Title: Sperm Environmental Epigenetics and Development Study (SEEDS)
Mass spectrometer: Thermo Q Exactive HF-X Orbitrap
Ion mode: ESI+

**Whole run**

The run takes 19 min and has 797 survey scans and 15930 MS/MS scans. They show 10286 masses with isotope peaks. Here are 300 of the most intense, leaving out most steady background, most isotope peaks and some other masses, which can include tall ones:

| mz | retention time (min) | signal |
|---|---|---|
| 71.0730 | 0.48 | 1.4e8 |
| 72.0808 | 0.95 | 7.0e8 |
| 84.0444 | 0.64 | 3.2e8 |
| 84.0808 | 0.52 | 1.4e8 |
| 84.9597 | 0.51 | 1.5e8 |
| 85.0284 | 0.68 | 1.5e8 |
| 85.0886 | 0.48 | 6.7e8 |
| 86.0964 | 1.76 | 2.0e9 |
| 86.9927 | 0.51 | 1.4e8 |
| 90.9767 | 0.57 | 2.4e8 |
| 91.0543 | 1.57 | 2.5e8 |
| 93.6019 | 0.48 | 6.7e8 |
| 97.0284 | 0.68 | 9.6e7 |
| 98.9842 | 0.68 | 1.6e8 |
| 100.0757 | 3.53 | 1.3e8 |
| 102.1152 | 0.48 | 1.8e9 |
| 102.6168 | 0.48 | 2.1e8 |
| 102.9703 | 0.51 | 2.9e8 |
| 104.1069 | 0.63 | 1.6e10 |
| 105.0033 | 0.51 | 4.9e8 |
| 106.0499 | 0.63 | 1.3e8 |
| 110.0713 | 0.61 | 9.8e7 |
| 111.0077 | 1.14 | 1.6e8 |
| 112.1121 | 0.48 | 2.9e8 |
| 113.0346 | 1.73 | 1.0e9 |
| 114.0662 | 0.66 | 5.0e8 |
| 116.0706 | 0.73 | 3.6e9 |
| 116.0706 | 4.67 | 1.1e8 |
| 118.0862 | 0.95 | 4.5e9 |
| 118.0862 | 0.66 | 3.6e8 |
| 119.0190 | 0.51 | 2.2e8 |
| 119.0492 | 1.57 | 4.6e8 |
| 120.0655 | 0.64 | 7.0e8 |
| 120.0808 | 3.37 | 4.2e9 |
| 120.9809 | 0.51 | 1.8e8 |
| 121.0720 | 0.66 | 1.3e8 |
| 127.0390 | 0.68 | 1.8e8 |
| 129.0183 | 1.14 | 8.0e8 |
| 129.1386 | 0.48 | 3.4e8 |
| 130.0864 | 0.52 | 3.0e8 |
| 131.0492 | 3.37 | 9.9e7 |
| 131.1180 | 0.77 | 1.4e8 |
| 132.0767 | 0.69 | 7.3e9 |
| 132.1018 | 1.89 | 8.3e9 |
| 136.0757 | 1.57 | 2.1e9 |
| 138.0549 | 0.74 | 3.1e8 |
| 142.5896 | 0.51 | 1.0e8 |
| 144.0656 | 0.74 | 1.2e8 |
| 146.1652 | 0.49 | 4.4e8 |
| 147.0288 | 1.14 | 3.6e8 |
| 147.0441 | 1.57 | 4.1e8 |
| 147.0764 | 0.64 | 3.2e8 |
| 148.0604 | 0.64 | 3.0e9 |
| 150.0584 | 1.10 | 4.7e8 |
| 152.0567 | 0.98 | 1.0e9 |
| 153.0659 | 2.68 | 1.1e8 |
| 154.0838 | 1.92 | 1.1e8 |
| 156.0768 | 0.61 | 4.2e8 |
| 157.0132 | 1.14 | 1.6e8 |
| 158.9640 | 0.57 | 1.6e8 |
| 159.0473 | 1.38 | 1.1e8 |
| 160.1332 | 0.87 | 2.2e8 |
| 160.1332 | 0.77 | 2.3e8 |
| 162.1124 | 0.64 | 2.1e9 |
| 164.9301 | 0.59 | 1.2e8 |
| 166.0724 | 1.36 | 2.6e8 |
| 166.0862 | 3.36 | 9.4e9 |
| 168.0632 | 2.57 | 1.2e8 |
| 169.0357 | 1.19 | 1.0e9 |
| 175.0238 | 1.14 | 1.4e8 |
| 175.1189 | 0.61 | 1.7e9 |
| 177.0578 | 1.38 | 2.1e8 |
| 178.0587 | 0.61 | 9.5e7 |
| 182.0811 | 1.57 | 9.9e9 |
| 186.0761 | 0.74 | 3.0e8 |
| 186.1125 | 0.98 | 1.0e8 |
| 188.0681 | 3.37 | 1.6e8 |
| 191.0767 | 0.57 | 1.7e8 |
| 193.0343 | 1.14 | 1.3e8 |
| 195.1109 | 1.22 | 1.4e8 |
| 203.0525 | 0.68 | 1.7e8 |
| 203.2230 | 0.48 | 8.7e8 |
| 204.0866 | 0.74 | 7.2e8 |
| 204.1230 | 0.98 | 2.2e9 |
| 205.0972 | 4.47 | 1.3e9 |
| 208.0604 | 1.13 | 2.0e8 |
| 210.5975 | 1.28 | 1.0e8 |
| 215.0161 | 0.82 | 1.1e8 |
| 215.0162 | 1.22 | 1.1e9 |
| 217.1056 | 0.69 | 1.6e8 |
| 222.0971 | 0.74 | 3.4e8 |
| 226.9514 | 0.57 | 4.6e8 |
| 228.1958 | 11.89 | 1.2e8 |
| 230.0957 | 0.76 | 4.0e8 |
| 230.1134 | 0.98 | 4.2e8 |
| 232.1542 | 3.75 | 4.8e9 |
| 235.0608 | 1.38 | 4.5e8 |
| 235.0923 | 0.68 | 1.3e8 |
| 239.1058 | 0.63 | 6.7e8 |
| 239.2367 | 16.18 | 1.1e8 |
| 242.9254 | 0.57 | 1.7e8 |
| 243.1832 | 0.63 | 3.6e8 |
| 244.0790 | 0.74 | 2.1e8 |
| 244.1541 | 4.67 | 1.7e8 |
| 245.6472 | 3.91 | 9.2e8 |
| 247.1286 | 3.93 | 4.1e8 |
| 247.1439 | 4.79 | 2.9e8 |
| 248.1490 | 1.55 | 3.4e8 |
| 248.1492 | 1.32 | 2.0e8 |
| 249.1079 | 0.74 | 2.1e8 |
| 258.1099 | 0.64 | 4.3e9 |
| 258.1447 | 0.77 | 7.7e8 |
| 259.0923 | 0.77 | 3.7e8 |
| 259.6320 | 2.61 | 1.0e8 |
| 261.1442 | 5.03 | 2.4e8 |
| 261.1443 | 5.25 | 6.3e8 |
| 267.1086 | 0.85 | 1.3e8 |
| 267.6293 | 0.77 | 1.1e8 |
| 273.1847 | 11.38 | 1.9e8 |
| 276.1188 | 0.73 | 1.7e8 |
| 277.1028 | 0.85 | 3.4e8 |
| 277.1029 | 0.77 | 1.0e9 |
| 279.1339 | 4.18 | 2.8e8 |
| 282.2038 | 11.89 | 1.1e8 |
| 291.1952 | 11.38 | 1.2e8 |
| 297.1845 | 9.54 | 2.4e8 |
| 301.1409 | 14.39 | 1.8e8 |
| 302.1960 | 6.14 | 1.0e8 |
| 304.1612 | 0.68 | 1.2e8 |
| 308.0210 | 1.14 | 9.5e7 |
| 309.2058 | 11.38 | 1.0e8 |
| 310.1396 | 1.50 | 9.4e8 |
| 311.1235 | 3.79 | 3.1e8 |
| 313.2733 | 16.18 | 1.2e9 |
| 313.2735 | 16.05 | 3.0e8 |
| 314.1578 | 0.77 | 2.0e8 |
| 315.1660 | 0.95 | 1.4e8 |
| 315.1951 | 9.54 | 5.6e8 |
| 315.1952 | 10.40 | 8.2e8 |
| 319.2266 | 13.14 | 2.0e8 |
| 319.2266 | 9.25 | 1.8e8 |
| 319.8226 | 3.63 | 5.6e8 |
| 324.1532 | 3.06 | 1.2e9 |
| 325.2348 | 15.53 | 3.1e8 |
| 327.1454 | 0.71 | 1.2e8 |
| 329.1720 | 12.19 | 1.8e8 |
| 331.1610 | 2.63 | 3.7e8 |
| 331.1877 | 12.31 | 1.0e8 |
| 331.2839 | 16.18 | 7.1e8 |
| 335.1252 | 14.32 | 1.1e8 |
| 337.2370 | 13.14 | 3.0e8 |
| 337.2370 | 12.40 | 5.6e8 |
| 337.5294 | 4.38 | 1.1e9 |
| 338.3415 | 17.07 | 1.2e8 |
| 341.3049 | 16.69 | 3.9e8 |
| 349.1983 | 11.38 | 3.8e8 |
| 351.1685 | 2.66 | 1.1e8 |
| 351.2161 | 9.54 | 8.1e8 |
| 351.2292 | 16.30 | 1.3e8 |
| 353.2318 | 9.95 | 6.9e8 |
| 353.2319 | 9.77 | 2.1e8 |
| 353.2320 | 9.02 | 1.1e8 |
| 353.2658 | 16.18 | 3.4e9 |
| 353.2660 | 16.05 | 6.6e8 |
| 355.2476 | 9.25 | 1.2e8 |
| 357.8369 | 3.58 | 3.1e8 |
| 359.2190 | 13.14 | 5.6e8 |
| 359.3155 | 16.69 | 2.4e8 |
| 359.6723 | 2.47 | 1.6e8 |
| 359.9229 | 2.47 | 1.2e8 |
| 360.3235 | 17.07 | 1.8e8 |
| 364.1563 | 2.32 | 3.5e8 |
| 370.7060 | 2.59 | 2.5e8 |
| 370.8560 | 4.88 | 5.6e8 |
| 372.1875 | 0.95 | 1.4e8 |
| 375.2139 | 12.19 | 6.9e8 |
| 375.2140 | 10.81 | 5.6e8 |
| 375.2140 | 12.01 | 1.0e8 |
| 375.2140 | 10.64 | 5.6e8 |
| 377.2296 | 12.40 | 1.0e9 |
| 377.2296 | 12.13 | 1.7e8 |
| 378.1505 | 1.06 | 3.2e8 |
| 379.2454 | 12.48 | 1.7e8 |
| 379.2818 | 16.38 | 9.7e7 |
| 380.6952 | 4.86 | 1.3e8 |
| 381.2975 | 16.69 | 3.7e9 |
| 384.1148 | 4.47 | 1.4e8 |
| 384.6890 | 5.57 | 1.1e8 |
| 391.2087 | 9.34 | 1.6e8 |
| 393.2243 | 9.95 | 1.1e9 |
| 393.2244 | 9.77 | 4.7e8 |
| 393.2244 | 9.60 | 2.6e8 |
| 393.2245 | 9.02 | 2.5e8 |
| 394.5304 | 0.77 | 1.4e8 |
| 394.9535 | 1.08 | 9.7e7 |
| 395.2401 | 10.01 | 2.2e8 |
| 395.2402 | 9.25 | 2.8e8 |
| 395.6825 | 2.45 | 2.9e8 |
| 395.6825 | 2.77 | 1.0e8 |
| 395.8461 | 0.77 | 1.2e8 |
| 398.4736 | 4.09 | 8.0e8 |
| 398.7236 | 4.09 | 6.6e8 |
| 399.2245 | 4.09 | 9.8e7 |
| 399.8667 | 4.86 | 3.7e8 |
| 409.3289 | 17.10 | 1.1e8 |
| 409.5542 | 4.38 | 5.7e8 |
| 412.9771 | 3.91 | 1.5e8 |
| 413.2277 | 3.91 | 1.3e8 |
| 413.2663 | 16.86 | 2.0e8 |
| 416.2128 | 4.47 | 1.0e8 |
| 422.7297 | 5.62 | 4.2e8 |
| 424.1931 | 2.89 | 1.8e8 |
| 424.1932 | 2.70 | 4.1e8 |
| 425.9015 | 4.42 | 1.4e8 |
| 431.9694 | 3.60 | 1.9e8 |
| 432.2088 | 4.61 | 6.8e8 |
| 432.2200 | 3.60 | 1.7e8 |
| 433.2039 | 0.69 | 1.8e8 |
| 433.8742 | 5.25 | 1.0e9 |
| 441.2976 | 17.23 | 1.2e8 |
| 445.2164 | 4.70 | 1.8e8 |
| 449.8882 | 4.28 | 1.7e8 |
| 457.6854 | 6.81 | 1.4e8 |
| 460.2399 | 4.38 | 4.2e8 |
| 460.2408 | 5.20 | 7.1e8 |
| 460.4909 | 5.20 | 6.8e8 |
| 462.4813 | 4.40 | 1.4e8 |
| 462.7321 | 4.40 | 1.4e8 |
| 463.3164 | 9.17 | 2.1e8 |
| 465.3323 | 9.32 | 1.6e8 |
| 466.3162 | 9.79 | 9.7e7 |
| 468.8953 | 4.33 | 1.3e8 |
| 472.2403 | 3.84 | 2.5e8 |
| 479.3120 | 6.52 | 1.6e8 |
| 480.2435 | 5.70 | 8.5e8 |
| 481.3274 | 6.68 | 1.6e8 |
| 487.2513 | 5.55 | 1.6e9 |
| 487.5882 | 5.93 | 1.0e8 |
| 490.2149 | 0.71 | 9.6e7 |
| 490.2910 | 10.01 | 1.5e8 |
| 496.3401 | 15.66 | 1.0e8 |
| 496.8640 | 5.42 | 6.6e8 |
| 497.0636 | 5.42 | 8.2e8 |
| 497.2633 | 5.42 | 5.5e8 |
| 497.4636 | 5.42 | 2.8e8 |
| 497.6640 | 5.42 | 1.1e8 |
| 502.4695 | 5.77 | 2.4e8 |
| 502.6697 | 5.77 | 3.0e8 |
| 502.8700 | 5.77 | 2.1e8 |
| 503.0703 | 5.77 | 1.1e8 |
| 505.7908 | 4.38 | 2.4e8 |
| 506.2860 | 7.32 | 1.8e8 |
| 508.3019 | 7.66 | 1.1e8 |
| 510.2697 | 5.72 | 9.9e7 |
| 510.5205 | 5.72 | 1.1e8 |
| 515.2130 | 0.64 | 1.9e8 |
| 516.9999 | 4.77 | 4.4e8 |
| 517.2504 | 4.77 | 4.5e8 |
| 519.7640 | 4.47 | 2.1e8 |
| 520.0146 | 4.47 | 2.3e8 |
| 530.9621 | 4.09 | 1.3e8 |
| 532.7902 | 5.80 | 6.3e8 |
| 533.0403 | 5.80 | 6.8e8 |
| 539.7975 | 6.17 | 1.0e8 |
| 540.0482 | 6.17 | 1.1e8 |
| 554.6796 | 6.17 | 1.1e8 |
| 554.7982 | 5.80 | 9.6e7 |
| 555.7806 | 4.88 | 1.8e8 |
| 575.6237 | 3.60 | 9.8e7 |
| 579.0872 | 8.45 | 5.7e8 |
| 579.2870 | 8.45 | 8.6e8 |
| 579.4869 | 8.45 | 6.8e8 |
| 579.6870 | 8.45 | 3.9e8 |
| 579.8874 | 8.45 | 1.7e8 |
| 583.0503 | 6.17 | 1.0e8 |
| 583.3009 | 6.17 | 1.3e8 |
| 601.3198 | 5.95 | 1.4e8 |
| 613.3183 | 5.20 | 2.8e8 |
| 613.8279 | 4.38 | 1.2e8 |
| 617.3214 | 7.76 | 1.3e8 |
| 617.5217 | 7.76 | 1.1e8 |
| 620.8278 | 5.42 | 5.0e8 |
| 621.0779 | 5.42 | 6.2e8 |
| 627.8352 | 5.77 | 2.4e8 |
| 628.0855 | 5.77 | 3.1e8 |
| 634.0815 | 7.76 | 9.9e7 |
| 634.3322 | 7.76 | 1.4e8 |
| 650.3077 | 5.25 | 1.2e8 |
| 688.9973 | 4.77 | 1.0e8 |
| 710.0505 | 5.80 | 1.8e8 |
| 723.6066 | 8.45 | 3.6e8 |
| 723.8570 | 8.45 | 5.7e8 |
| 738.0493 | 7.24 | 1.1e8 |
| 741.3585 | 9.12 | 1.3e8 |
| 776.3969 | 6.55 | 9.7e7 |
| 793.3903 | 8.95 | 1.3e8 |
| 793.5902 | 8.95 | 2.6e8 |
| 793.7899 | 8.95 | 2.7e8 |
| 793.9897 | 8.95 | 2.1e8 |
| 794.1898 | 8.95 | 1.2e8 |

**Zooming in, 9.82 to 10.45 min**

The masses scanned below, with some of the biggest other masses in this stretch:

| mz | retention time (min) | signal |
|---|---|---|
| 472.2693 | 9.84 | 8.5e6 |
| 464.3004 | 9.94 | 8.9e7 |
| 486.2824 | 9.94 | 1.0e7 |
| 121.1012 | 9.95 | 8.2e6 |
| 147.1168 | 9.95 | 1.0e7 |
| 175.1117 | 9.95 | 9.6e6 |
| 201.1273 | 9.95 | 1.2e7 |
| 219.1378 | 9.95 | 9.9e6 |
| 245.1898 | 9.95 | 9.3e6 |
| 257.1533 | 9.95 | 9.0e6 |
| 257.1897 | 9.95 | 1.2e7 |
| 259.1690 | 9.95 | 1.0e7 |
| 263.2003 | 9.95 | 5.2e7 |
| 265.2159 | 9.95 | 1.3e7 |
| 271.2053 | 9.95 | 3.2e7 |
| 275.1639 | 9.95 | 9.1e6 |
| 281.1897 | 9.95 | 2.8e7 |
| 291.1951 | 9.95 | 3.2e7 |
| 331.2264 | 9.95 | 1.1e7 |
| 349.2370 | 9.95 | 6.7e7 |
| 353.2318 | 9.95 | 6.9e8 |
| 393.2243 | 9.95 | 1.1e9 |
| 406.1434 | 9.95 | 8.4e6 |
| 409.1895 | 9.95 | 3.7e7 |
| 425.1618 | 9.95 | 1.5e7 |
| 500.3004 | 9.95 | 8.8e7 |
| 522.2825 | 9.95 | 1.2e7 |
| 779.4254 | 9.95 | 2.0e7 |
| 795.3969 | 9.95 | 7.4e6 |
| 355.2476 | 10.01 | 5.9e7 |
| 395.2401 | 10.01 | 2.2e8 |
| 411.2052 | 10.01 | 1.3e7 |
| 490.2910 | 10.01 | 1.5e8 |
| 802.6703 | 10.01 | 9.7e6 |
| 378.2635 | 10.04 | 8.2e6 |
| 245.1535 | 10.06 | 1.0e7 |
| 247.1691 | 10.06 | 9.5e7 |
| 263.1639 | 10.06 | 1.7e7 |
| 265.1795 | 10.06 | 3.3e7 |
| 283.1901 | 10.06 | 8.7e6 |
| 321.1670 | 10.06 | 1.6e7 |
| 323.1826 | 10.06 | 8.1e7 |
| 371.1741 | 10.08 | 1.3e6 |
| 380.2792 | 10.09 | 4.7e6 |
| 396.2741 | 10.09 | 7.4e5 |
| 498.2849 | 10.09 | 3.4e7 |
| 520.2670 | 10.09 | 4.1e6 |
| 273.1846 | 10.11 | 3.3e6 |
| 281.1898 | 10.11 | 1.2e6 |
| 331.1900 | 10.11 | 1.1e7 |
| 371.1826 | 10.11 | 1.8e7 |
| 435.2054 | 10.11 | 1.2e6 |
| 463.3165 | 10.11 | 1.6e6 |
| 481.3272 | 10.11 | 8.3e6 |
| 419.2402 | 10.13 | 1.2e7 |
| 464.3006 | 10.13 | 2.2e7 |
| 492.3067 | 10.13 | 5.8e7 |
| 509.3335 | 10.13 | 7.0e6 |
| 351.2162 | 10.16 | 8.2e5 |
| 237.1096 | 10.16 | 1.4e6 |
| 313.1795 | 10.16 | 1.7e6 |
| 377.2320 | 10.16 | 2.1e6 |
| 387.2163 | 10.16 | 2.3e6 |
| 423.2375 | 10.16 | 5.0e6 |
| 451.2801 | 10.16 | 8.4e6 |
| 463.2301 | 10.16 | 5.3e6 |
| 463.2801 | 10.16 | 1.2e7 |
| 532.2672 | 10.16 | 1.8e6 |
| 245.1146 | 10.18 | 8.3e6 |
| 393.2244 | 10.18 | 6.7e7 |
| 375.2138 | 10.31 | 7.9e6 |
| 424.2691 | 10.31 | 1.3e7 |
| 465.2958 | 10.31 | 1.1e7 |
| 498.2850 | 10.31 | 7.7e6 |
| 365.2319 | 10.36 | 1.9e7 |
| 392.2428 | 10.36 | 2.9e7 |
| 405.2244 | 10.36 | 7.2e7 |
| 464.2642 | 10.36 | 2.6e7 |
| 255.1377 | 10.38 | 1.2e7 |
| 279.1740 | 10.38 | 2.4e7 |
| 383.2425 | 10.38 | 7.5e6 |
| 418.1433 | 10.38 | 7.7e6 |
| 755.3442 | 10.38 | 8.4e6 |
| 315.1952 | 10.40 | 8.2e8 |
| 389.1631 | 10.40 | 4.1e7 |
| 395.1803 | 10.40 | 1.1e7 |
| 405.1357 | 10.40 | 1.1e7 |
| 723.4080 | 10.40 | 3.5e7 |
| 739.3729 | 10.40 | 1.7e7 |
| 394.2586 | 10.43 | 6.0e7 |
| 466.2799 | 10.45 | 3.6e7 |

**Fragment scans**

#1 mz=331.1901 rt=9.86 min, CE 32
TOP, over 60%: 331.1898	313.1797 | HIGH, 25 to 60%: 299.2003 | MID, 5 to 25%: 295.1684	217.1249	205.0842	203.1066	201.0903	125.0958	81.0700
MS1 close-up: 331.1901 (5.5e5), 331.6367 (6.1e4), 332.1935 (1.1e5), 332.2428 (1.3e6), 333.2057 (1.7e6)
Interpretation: Ion formula C20H27O4+; adduct and structure open.
Peaks: 81.0700: C6H9+; 125.0958: C8H13O+; 201.0903: C13H13O2+ loss of C7H14O2; 203.1066: C13H15O2+ loss of C7H12O2; 295.1684: C20H23O2+ loss of 2 H2O; 313.1797: C20H25O3+ loss of H2O; 331.1898: C20H27O4+ precursor

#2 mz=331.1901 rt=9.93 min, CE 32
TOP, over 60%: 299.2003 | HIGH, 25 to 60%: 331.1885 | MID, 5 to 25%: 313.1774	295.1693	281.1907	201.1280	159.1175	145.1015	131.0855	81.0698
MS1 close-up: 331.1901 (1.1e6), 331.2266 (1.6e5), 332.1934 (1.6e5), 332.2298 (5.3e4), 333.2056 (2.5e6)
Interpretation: Ion formula C20H27O4+; adduct and structure open.
Peaks: 81.0698: C6H9+; 131.0855: C10H11+; 145.1015: C11H13+ loss of C9H14O4; 159.1175: C12H15+ loss of C8H12O4; 201.1280: C14H17O+ loss of C6H10O3; 295.1693: C20H23O2+ loss of 2 H2O; 331.1885: C20H27O4+ precursor

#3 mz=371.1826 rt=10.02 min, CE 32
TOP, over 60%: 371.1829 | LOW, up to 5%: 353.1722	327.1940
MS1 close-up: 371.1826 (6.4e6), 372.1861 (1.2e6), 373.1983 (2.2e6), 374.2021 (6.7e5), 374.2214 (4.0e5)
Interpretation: C20H28NaO5+; most likely C20H28O5 as [M+Na]+. No structure assigned. This scan alone may not settle the call.
Peaks: 327.1940: C19H28NaO3+ loss of CO2; 353.1722: C20H26NaO4+ loss of H2O; 371.1829: C20H28NaO5+ precursor

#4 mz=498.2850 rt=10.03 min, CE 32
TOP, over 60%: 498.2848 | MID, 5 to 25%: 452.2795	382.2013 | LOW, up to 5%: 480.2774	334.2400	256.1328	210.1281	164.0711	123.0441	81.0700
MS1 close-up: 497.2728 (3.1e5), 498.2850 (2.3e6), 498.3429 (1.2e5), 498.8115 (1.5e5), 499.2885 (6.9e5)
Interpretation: Ion formula C29H40NO6+; adduct and structure open.
Peaks: 81.0700: C6H9+; 123.0441: C7H7O2+; 164.0711: C9H10NO2+; 210.1281: C15H16N+; 256.1328: C16H18NO2+; 382.2013: C23H28NO4+ loss of C6H12O2; 452.2795: C28H38NO4+ loss of CH2O2; 498.2848: C29H40NO6+ precursor

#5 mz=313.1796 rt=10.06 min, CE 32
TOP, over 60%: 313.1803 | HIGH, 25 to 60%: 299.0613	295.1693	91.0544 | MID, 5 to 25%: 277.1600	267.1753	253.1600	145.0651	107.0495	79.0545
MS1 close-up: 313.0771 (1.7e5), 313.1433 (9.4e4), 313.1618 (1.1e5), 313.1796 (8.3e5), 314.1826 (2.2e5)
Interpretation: Precursor loses H2O to 295.1693, CH2O2 to 267.1753. Fragments with one fitting formula: 107.0495 C7H7O+, 91.0544 C7H7+, 79.0545 C6H7+. Often a marker: 91.0544 (benzyl or tropylium); isomers are possible.

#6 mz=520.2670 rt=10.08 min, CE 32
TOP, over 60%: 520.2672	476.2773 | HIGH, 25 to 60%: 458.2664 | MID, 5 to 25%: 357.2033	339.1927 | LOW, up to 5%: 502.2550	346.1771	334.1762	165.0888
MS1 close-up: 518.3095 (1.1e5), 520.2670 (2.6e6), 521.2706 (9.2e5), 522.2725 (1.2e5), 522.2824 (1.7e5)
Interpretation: C29H39NNaO6+; most likely C29H39NO6 as [M+Na]+. No structure assigned.
Peaks: 339.1927: C20H28NaO3+ loss of C9H11NO3; 346.1771: C21H25NNaO2+ loss of C8H14O4; 357.2033: C20H30NaO4+ loss of C9H9NO2; 458.2664: C28H37NNaO3+ loss of CH2O3; 476.2773: C28H39NNaO4+ loss of CO2; 520.2672: C29H39NNaO6+ precursor

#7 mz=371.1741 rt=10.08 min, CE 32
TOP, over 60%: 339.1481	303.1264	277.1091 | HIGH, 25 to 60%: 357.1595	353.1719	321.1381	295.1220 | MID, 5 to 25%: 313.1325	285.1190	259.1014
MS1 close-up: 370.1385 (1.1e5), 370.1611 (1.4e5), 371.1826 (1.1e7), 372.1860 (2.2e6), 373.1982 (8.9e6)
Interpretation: Reads as metal adduct ion. The spectrum may be mixed.

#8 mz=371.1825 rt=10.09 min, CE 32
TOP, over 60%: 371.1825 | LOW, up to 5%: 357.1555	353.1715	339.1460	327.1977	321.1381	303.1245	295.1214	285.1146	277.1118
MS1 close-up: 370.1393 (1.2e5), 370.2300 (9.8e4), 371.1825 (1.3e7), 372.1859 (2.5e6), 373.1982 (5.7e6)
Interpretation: Ion formula C20H28NaO5+; adduct and structure open. This scan alone may not settle the call.

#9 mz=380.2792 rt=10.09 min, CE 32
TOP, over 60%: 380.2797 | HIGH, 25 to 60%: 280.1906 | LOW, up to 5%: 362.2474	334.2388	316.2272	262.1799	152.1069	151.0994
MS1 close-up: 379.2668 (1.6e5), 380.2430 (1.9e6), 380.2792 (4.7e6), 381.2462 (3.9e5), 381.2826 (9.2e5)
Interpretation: Ion formula C22H38NO4+; adduct and structure open.
Peaks: 152.1069: C9H14NO+; 262.1799: C16H24NO2+ loss of C6H14O2; 280.1906: C16H26NO3+ loss of C6H12O; 316.2272: C20H30NO2+; 334.2388: C20H32NO3+ loss of C2H6O; 380.2797: C22H38NO4+ precursor

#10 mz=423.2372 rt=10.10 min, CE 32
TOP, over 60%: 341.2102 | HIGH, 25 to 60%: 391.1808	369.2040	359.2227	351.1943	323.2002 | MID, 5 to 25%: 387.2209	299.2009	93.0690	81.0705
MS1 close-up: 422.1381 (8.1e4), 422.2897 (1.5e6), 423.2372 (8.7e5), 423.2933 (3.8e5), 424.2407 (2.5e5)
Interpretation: C23H35O7+; most likely C23H34O7 as [M+H]+. No structure assigned.
Peaks: 81.0705: C6H9+; 93.0690: C7H9+; 299.2009: C20H27O2+ loss of C3H8O5; 323.2002: C22H27O2+; 341.2102: C22H29O3+; 359.2227: C22H31O4+ loss of CH2O2 + H2O

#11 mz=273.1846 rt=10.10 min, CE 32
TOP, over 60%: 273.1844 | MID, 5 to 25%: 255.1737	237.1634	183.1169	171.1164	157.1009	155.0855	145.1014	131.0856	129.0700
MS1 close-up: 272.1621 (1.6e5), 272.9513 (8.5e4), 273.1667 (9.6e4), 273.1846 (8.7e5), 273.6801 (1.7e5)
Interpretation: Ion formula C18H25O2+; adduct and structure open.
Peaks: 129.0700: C10H9+ loss of C8H16O2; 131.0856: C10H11+ loss of C8H14O2; 145.1014: C11H13+ loss of C7H12O2; 155.0855: C12H11+ loss of C6H14O2; 157.1009: C12H13+ loss of C6H12O2; 171.1164: C13H15+ loss of C5H10O2; 183.1169: C14H15+ loss of C4H10O2; 237.1634: C18H21+ loss of 2 H2O; 255.1737: C18H23O+ loss of H2O; 273.1844: C18H25O2+ precursor

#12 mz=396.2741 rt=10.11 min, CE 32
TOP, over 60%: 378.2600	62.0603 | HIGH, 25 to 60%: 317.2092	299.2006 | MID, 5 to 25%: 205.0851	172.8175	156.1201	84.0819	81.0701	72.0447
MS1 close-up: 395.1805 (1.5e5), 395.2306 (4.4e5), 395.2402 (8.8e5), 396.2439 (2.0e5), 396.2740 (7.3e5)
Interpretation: [M+H]+ of C22H37NO5; best candidate, uncertain: Prostaglandin H2-ethanolamine, CCCCCC(O)C=CC1C2CC(OO2)C1CC=CCCCC(=O)NCCO.
Possible structures for C22H37NO5 [M+H]+ (probability): Prostaglandin H2-ethanolamine, CCCCCC(O)C=CC1C2CC(OO2)C1CC=CCCCC(=O)NCCO: 0.60; none of these: 0.40
Peaks: 62.0603: C2H8NO+; 72.0447: C3H6NO+; 81.0701: C6H9+; 205.0851: C12H13O3+; 299.2006: C20H27O2+

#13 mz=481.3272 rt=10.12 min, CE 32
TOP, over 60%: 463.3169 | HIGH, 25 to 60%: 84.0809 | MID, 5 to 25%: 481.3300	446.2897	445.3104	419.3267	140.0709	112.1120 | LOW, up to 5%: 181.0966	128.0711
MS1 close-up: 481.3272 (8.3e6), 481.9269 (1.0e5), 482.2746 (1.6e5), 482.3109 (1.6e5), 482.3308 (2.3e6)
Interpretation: Ion formula C26H45N2O6+; adduct and structure open.
Peaks: 84.0809: C5H10N+; 112.1120: C7H14N+; 128.0711: C6H10NO2+; 140.0709: C7H10NO2+; 181.0966: C9H13N2O2+; 419.3267: C25H43N2O3+ loss of CH2O3; 446.2897: C26H40NO5+ loss of H2O + NH3; 463.3169: C26H43N2O5+ loss of H2O; 481.3300: C26H45N2O6+ precursor

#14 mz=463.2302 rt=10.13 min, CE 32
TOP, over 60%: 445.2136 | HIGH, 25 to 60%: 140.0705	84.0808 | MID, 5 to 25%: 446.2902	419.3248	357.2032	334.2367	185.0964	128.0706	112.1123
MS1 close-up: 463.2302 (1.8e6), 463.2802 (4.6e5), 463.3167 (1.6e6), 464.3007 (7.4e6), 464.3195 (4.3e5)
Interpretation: Fragments with one fitting formula: 140.0705 C7H10NO2+, 128.0706 C6H10NO2+, 112.1123 C7H14N+, 84.0808 C5H10N+. Often a marker: 84.0808 (lysine or pipecolate immonium); isomers are possible. The spectrum may be mixed.

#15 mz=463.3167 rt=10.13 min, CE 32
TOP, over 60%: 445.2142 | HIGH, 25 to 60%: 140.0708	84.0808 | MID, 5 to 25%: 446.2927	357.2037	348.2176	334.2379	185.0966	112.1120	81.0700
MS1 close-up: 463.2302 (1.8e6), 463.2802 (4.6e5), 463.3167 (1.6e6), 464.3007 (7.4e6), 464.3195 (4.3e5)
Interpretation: Elutes with scan 13, which has this ion among its fragments, so it may be a piece broken off in the ion source. From this scan alone: Tentative composition C26H43N2O5+. The spectrum may be mixed.

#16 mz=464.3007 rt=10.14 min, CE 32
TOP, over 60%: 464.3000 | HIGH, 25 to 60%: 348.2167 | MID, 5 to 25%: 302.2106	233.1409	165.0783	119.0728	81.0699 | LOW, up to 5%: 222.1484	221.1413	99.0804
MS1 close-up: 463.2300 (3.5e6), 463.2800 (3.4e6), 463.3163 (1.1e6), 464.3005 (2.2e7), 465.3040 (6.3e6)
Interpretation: Ion formula C26H42NO6+; adduct and structure open.
Peaks: 81.0699: C6H9+; 99.0804: C6H11O+; 119.0728: C8H9N+•; 165.0783: C9H11NO2+•; 222.1484: C13H20NO2+; 233.1409: C14H19NO2+•; 302.2106: C19H28NO2+ loss of C7H14O4; 348.2167: C20H30NO4+ loss of C6H12O2; 464.3000: C26H42NO6+ precursor

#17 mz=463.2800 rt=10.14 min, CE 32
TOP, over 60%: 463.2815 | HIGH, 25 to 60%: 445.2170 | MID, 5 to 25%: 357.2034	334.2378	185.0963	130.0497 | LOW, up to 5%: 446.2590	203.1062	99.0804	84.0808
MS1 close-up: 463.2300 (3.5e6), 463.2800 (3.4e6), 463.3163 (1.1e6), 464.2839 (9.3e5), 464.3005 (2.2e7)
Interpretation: Tentative composition C25H39N2O6+. This ion alone may not settle the call. The spectrum may be mixed.
Peaks: 84.0808: C5H10N+; 99.0804: C6H11O+; 130.0497: C5H8NO3+; 185.0963: C13H13O+; 203.1062: C13H15O2+; 334.2378: C20H32NO3+ loss of C5H7NO3; 357.2034: C17H29N2O6+ loss of C8H10; 463.2815: C25H39N2O6+ precursor

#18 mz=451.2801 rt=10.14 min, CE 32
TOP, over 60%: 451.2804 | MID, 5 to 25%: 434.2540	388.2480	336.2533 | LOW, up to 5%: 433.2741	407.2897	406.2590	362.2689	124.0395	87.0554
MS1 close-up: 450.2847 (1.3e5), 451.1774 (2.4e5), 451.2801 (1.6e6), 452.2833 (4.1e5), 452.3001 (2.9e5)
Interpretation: C24H39N2O6+; most likely C24H38N2O6 as [M+H]+. No structure assigned.
Possible structures for C24H38N2O6 [M+H]+ (probability): CCCCCC(=O)C=CC1CCC(=O)C1CCCCCCC(=O)NC(CC(N)=O)C(=O)O (in silico): 0.14; none of these: 0.86
Peaks: 87.0554: C3H7N2O+; 124.0395: C6H6NO2+; 336.2533: C20H34NO3+ loss of C4H5NO3; 362.2689: C22H36NO3+ loss of C2H3NO3; 388.2480: C23H34NO4+ loss of CH5NO2; 406.2590: C23H36NO5+ loss of CH3NO; 407.2897: C23H39N2O4+ loss of CO2; 434.2540: C24H36NO6+ loss of NH3; 451.2804: C24H39N2O6+ precursor

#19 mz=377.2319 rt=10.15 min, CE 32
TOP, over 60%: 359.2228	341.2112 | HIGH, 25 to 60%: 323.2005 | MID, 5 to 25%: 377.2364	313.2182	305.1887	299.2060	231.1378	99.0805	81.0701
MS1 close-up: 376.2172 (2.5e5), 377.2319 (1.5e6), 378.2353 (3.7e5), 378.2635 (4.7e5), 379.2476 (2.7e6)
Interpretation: Ion formula C22H33O5+; adduct and structure open.
Peaks: 81.0701: C6H9+; 99.0805: C6H11O+; 231.1378: C15H19O2+ loss of C7H14O3; 323.2005: C22H27O2+ loss of 3 H2O; 341.2112: C22H29O3+ loss of 2 H2O; 359.2228: C22H31O4+ loss of H2O; 377.2364: C22H33O5+ precursor

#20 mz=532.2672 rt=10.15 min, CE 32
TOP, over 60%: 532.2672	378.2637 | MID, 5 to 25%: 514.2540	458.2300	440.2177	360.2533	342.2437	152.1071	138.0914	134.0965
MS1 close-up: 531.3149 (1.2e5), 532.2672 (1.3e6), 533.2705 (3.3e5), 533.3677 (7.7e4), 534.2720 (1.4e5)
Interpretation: Formula only (level 4): C25H42NO9P, [M+H]+.
Peaks: 134.0965: C9H12N+; 138.0914: C8H12NO+; 152.1071: C9H14NO+; 342.2437: C22H32NO2+; 360.2533: C22H34NO3+ loss of C3H9O6P; 378.2637: C22H36NO4+ loss of C3H7O5P; 458.2300: C22H37NO7P+ loss of C3H6O2; 532.2672: C25H43NO9P+ precursor

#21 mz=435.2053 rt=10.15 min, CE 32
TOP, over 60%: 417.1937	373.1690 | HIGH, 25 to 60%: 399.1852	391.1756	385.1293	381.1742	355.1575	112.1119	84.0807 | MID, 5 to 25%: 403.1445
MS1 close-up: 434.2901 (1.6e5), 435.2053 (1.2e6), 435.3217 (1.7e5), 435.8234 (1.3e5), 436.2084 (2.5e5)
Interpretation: Precursor loses 2 H2O to 399.1852, 3 H2O to 381.1742. Fragments with one fitting formula: 112.1119 C7H14N+, 84.0807 C5H10N+. Often a marker: 84.0807 (lysine or pipecolate immonium); isomers are possible.

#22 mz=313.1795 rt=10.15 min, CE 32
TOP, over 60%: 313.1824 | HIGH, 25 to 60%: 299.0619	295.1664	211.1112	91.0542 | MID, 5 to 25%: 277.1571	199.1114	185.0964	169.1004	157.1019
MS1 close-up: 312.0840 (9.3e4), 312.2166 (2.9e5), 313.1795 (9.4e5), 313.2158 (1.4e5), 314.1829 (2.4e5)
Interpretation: Fragments with one fitting formula: 91.0542 C7H7+. Often a marker: 91.0542 (benzyl or tropylium); isomers are possible.

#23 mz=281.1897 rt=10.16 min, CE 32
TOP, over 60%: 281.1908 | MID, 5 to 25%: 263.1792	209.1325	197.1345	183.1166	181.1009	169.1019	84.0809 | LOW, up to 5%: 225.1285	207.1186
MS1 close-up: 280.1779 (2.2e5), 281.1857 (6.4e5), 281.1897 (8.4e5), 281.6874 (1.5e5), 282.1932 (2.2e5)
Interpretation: Precursor loses H2O to 263.1792. Fragments with one fitting formula: 169.1019 C13H13+. The spectrum may be mixed.

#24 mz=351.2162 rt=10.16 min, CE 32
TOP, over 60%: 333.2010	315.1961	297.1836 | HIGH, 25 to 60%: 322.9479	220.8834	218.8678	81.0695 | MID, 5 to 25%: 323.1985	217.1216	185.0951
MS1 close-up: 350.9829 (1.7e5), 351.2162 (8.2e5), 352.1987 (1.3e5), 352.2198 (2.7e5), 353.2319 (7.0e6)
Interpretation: Ion formula C20H31O5+; adduct and structure open. This scan alone may not settle the call.

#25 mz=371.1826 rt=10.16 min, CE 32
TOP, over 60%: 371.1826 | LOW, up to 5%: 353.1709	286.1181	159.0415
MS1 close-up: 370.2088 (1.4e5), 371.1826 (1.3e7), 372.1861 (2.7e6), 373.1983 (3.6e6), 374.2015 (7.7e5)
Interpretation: Ion formula C20H28NaO5+; adduct and structure open.
Peaks: 159.0415: C8H8NaO2+; 286.1181: C15H19NaO4+•; 371.1826: C20H28NaO5+ precursor

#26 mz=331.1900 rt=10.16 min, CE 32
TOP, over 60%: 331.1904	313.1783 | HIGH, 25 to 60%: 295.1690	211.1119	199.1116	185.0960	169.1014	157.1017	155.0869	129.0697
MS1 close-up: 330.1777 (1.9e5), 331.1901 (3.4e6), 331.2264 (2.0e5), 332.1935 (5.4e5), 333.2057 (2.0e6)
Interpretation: Ion formula C20H27O4+; adduct and structure open.
Possible structures for C20H28O5 [M+H-H2O]+ (probability): CC#CCCC(O)C=CC1C(O)CC(=O)C1CC=CCCCC(=O)O: 0.11; none of these: 0.89
Peaks: 129.0697: C10H9+; 157.1017: C12H13+ loss of C8H14O4; 169.1014: C13H13+ loss of C7H14O4; 185.0960: C13H13O+ loss of C7H14O3; 199.1116: C14H15O+ loss of C6H12O3; 211.1119: C15H15O+ loss of C5H12O3; 295.1690: C20H23O2+ loss of 2 H2O; 331.1904: C20H27O4+ precursor

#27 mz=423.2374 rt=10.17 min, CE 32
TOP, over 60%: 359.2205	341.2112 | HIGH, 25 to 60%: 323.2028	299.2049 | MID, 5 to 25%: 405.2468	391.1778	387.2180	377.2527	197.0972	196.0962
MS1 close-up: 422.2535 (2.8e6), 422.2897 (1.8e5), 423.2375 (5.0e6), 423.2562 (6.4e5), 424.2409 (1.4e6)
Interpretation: C23H35O7+; most likely C23H34O7 as [M+H]+. No structure assigned.
Peaks: 197.0972: C14H13O+; 341.2112: C22H29O3+; 387.2180: C23H31O5+ loss of 2 H2O

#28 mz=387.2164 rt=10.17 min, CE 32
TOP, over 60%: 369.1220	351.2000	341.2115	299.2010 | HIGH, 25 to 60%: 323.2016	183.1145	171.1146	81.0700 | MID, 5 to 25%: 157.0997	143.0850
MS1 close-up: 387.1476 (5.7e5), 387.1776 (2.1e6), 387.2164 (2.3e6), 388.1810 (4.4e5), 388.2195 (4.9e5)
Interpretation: Appears at about the same time as scan 10, and together they fit one molecule, C23H34O7, as [M+H]+ there and [M+H-2H2O]+ here. That would make the ion C23H31O5+.

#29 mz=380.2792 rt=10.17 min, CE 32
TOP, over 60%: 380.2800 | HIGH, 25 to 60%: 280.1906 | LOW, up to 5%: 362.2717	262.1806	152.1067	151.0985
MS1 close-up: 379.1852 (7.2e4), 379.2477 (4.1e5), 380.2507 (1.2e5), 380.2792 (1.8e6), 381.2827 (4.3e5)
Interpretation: Ion formula C22H38NO4+; adduct and structure open.
Peaks: 152.1067: C9H14NO+; 262.1806: C16H24NO2+ loss of C6H14O2; 280.1906: C16H26NO3+ loss of C6H12O; 380.2800: C22H38NO4+ precursor

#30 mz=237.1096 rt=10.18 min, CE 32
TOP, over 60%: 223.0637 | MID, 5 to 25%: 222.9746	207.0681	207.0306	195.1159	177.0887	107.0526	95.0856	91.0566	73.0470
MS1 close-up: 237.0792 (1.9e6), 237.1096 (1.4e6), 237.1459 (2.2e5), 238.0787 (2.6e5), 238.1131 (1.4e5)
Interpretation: Reads as siloxane background ion. The spectrum may be mixed.

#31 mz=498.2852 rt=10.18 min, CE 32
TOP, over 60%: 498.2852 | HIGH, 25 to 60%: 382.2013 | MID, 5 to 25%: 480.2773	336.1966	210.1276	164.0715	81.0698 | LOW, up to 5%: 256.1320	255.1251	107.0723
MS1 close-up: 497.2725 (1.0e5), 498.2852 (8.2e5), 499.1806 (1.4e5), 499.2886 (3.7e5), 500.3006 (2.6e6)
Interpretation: Comes out with scan 6, and the two masses fit one molecule, C29H39NO6, as [M+Na]+ there and [M+H]+ here. So this ion is probably C29H40NO6+.
Peaks: 81.0698: C6H9+; 107.0723: C7H9N+•; 164.0715: C9H10NO2+; 210.1276: C15H16N+; 255.1251: C16H17NO2+•; 336.1966: C22H26NO2+ loss of C7H14O4; 382.2013: C23H28NO4+ loss of C6H12O2; 498.2852: C29H40NO6+ precursor

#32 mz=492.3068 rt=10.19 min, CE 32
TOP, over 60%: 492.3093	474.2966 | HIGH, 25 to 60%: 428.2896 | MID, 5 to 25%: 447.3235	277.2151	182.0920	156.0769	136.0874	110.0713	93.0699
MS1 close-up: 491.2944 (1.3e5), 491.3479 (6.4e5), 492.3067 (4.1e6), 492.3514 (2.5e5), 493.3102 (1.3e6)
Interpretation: Ion formula C26H42N3O6+; adduct and structure open.
Peaks: 93.0699: C7H9+; 110.0713: C5H8N3+; 136.0874: C7H10N3+; 156.0769: C6H10N3O2+; 182.0920: C8H12N3O2+; 428.2896: C25H38N3O3+ loss of CH2O2 + H2O; 474.2966: C26H40N3O5+ loss of H2O; 492.3093: C26H42N3O6+ precursor

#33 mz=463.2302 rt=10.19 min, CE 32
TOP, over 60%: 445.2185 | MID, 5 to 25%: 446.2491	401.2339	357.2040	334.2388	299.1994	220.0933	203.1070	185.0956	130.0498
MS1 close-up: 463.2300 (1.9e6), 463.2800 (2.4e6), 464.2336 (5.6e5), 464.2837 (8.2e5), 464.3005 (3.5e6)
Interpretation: C23H36NaO8+; most likely C23H36O8 as [M+Na]+. No structure assigned. The spectrum may be mixed.
Peaks: 185.0956: C13H13O+; 203.1070: C13H15O2+; 299.1994: C18H28NaO2+ loss of C5H8O6; 357.2040: C20H30NaO4+ loss of C3H6O4; 445.2185: C23H34NaO7+ loss of H2O

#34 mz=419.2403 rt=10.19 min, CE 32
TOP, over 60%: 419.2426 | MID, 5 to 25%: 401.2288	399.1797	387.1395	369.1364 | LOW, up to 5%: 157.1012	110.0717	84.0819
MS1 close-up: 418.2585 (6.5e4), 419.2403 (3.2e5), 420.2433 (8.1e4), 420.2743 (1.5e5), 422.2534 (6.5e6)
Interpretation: Fragments with one fitting formula: 157.1012 C12H13+, 110.0717 C5H8N3+.

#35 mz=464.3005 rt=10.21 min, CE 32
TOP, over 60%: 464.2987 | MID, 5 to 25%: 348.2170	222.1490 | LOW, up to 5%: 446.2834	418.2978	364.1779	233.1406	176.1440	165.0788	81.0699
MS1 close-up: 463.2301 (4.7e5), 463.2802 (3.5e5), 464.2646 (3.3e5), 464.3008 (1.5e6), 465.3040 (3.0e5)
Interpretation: Tentative composition C26H42NO6+.
Peaks: 81.0699: C6H9+; 165.0788: C9H11NO2+•; 176.1440: C12H18N+; 222.1490: C13H20NO2+; 233.1406: C14H19NO2+•; 348.2170: C20H30NO4+ loss of C6H12O2; 464.2987: C26H42NO6+ precursor

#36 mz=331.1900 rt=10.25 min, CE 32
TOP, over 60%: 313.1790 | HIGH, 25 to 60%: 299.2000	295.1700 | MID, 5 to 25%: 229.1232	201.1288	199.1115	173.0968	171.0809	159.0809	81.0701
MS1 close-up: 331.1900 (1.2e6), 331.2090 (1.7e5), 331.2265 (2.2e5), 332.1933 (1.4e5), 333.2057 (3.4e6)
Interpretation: Ion formula C20H27O4+; adduct and structure open.
Peaks: 81.0701: C6H9+; 159.0809: C11H11O+ loss of C9H16O3; 171.0809: C12H11O+ loss of C8H16O3; 173.0968: C12H13O+ loss of C8H14O3; 199.1115: C14H15O+ loss of C6H12O3; 229.1232: C15H17O2+ loss of C5H10O2; 295.1700: C20H23O2+ loss of 2 H2O; 313.1790: C20H25O3+ loss of H2O

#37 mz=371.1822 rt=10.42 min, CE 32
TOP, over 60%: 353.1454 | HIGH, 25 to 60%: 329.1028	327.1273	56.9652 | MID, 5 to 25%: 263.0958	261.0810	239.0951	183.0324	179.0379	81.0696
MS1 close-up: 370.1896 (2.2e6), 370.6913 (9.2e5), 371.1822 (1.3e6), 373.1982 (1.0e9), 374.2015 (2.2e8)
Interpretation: Tentative composition C20H28NaO5+. This scan alone may not settle the call. The spectrum may be mixed.

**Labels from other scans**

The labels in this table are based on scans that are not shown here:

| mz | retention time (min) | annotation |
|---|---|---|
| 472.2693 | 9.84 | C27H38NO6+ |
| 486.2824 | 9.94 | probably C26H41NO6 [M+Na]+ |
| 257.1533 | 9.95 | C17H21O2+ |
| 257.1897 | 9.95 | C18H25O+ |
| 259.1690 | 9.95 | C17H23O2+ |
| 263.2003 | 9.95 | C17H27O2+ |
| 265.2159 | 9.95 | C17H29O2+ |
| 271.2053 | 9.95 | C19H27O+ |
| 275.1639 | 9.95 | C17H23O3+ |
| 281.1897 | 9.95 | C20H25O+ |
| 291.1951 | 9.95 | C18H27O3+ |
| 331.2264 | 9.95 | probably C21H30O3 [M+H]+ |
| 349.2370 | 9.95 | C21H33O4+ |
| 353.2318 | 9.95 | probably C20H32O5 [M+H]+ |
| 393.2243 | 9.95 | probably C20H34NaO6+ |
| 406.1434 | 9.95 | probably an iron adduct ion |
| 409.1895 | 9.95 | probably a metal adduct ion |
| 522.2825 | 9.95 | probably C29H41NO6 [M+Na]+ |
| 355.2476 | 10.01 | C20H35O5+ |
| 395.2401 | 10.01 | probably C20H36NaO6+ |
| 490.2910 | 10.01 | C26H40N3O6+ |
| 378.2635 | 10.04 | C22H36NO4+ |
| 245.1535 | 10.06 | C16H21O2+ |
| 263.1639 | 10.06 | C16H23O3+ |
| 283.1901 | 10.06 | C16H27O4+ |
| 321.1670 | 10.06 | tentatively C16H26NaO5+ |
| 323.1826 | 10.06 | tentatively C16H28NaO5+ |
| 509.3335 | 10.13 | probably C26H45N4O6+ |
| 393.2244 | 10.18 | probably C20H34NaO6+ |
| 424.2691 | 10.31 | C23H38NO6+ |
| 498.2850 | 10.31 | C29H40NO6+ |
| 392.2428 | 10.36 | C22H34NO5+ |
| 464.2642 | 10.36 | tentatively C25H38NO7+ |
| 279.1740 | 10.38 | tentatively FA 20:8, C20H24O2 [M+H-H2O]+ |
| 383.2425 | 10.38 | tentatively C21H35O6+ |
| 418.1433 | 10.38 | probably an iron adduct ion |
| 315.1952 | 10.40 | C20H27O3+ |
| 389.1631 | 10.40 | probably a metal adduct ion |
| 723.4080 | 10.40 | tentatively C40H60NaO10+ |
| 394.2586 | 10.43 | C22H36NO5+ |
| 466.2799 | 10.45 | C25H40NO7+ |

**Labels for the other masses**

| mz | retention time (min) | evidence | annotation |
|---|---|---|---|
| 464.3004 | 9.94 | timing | probably [M+H]+ of the molecule that gives 486.2824 (C26H41NO6) |
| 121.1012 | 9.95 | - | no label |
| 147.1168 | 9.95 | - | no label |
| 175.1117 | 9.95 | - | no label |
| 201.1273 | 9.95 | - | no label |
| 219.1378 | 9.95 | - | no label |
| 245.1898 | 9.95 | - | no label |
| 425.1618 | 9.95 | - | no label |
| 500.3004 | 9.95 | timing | probably [M+H]+ of the molecule that gives 522.2825 (C29H41NO6) |
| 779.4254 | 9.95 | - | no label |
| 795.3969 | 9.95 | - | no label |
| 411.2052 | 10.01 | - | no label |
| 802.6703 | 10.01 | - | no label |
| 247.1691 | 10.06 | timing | probably [M+H-2H2O]+ of the molecule that gives 283.1901 (C16H26O4) |
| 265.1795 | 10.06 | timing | probably [M+H-H2O]+ of the molecule that gives 283.1901 (C16H26O4) |
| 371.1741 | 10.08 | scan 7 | probably a metal adduct ion |
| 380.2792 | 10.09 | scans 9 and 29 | C22H38NO4+ |
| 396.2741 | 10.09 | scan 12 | tentatively Prostaglandin H2-ethanolamine, C22H37NO5 [M+H]+ |
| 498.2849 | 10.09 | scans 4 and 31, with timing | probably [M+H]+ of the molecule that gives 520.2670 (C29H39NO6) |
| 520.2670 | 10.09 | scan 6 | probably C29H39NO6 [M+Na]+ |
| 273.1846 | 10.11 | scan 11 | C18H25O2+ |
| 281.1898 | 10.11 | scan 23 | no label |
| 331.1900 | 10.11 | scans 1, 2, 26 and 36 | C20H27O4+ |
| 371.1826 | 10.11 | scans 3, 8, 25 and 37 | probably C20H28O5 [M+Na]+ |
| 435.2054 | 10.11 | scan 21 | no label |
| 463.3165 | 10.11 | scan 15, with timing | C26H43N2O5+, probably an in-source fragment of the molecule that gives 481.3272 (C26H45N2O6+) |
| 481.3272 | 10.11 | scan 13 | C26H45N2O6+ |
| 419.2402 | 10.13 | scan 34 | no label |
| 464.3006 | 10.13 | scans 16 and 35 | C26H42NO6+ |
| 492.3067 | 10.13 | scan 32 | C26H42N3O6+ |
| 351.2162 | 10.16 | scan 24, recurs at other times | probably C20H31O5+ (perhaps background, or a peak's tail) |
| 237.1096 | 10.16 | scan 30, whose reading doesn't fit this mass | no label |
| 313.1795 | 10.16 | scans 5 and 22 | no label |
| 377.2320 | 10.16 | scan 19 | C22H33O5+ |
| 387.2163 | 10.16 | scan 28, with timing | probably [M+H-2H2O]+ of the molecule that gives 423.2375 (C23H34O7) |
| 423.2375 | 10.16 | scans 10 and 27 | probably C23H34O7 [M+H]+ |
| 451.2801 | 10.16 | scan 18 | probably C24H38N2O6 [M+H]+ |
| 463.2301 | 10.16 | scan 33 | probably C23H36O8 [M+Na]+ (the spectrum may be mixed) |
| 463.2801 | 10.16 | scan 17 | tentatively C25H39N2O6+ (the spectrum may be mixed) |
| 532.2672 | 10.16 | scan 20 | probably C25H42NO9P [M+H]+ |
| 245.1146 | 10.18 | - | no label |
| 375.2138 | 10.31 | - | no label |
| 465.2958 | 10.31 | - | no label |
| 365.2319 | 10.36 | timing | probably [M+H-H2O]+ of the molecule that gives 383.2425 (tentatively C21H34O6) |
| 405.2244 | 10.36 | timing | probably [M+Na]+ of the molecule that gives 383.2425 (tentatively C21H34O6) |
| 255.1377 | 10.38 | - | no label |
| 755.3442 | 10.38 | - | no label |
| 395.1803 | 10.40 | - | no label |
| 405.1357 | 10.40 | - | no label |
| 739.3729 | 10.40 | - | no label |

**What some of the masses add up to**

- At 9.94 min, 2 masses probably come from one molecule, C26H41NO6: 486.2824 [M+Na]+ and 464.3004 [M+H]+.
- At 9.95 min, 2 masses probably come from one molecule, C29H41NO6: 522.2825 [M+Na]+ and 500.3004 [M+H]+.
- At 10.06 min, 3 masses probably come from one molecule, C16H26O4: 283.1901 [M+H]+, 265.1795 [M+H-H2O]+ and 247.1691 [M+H-2H2O]+.
- At 10.09 min, 2 masses probably come from one molecule, C29H39NO6: 520.2670 [M+Na]+ and 498.2849 [M+H]+.
- At 10.16 min, 2 masses probably come from one molecule, C23H34O7: 423.2375 [M+H]+ and 387.2163 [M+H-2H2O]+.
- At 10.38 min, 3 masses probably come from one molecule, C21H34O6: 383.2425 [M+H]+, 405.2244 [M+Na]+ and 365.2319 [M+H-H2O]+.